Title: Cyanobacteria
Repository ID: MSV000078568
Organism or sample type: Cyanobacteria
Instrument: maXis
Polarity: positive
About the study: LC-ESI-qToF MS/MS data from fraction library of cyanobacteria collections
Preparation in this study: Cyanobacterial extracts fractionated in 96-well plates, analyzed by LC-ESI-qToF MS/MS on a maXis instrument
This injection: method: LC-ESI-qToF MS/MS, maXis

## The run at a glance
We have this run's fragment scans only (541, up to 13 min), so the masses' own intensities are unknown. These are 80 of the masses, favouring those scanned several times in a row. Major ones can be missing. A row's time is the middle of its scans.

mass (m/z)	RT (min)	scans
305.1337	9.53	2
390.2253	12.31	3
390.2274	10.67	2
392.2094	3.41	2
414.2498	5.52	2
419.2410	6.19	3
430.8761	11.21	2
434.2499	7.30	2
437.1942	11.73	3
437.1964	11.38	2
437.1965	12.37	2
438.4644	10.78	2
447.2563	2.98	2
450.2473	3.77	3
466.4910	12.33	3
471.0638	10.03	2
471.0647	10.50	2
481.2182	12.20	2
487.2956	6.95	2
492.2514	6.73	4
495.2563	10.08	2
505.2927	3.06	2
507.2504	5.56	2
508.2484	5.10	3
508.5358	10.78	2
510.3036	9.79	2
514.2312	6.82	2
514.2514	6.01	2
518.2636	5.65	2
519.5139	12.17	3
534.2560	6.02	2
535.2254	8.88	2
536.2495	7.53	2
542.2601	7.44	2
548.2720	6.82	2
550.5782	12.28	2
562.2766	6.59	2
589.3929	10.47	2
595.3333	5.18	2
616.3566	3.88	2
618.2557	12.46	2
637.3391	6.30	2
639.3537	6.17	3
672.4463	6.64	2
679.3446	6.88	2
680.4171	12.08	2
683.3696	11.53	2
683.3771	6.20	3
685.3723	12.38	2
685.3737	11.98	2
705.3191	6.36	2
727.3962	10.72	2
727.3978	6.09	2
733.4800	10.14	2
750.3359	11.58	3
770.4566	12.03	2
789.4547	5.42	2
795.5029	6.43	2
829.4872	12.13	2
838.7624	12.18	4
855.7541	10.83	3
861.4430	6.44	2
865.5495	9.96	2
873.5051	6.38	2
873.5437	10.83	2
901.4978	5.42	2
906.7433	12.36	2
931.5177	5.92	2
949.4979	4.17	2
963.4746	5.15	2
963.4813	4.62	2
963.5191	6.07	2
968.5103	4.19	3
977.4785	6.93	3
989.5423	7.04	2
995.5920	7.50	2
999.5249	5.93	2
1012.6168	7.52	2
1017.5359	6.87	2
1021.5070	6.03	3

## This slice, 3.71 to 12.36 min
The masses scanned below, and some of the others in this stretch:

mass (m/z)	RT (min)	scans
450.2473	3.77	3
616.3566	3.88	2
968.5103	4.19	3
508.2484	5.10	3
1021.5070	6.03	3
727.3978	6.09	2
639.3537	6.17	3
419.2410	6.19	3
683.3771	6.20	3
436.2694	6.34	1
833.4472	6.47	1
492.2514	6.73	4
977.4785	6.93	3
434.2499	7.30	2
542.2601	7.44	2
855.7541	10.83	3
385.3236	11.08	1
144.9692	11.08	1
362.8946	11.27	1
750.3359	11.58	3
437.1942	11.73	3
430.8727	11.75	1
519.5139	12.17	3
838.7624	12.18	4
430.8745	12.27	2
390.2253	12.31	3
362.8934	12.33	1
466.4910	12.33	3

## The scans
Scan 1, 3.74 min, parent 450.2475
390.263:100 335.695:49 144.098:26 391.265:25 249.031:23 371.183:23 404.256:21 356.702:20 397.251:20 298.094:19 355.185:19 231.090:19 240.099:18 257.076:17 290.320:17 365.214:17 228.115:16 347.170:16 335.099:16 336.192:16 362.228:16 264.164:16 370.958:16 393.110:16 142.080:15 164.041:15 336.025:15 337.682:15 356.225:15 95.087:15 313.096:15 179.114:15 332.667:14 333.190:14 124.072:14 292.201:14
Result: Tentative composition C22H37NNaO7+. Another ion of the same compound would help confirm this.

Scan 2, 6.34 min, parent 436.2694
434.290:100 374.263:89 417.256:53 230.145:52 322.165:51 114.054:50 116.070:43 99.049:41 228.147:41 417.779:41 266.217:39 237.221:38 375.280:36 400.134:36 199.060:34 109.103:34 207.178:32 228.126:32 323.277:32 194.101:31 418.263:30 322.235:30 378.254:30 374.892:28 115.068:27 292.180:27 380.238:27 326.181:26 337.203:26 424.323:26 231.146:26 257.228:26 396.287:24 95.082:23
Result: Tentative composition C24H38NO6+.

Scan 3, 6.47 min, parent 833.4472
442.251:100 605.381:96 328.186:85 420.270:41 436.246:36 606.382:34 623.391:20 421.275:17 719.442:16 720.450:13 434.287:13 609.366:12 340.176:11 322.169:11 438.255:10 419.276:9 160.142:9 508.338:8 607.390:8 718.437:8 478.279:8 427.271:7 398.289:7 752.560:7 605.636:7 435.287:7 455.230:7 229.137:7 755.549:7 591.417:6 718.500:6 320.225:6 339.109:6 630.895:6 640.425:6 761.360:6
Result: Tentative composition C44H66N4NaO8S+. Another ion of the same compound would help confirm this.
Fragment ions:
- m/z 761.360 C39H54N4NaO8S+ (loss of C5H12)
- m/z 322.169 C14H28NO5S+

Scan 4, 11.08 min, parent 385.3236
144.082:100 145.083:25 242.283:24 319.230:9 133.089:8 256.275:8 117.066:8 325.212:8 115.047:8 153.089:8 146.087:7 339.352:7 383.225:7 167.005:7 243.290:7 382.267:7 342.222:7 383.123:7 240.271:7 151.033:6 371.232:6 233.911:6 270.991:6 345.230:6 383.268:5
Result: [M+H]+ of C25H40N2O; probably tryptamine-C15:0, CCCCCCCCCCCCCCC(=O)NCCc1c[nH]c2ccccc12 or a near isomer. Likely class: Indoles and derivatives.
Fragment ions:
- m/z 242.283 C16H36N+ (loss of C9H5NO)
- m/z 240.271 C16H34N+ (loss of C9H7NO)
- m/z 144.082 C10H10N+
Candidates for C25H40N2O [M+H]+, with the chance of each:
- 0.39 tryptamine-C15:0, CCCCCCCCCCCCCCC(=O)NCCc1c[nH]c2ccccc12
- 0.61 something else

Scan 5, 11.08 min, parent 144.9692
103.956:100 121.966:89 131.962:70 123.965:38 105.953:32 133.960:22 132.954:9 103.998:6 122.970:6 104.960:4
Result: Reads as inorganic or metal-containing ion.

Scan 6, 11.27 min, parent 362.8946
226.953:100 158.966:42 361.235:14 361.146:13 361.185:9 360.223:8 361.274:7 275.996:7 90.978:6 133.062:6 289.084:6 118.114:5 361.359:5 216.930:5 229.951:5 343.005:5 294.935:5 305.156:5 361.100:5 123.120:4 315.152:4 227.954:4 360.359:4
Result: Reads as inorganic or metal-containing ion.

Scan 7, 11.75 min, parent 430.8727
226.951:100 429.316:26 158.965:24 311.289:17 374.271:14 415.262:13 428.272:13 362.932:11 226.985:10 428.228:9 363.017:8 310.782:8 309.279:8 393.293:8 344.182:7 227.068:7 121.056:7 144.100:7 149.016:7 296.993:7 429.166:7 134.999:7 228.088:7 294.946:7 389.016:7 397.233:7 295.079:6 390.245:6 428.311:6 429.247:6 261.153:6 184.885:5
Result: Reads as inorganic or metal-containing ion. This scan alone may not settle the call.

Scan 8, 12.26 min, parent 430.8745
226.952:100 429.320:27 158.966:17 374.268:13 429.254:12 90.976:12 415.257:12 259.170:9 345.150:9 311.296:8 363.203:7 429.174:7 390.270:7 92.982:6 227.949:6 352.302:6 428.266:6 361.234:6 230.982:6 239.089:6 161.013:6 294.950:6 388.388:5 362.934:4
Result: Reads as inorganic or metal-containing ion. This scan alone may not settle the call.

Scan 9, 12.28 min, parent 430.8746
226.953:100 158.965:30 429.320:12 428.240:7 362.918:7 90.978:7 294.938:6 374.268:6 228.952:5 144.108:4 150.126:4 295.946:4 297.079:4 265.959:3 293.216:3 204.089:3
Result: Reads as inorganic or metal-containing ion.

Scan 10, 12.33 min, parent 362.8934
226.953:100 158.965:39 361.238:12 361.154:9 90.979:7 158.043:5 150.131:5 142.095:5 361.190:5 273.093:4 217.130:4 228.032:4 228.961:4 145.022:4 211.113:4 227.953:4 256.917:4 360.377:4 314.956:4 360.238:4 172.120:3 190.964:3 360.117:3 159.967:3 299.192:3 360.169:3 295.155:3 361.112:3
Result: Reads as inorganic or metal-containing ion. This scan alone may not settle the call.

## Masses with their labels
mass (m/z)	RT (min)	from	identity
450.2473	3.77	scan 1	tentatively C22H37NNaO7+
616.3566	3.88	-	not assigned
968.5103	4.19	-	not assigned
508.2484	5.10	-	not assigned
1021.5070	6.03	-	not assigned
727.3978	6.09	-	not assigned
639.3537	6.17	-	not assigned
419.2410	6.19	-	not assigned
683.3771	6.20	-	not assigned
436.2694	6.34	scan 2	tentatively C24H38NO6+
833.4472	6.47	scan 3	tentatively C44H66N4NaO8S+
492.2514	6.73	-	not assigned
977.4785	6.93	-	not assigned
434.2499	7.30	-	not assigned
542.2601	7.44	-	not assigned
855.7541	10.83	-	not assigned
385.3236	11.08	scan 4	likely tryptamine-C15:0 or an isomer, C25H40N2O [M+H]+
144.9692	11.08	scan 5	probably an inorganic or metal-containing ion
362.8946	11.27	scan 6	probably an inorganic or metal-containing ion
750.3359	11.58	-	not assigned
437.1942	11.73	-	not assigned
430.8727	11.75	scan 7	probably an inorganic or metal-containing ion
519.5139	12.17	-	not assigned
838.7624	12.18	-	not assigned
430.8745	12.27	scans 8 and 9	probably an inorganic or metal-containing ion
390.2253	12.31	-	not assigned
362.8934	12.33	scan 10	probably an inorganic or metal-containing ion
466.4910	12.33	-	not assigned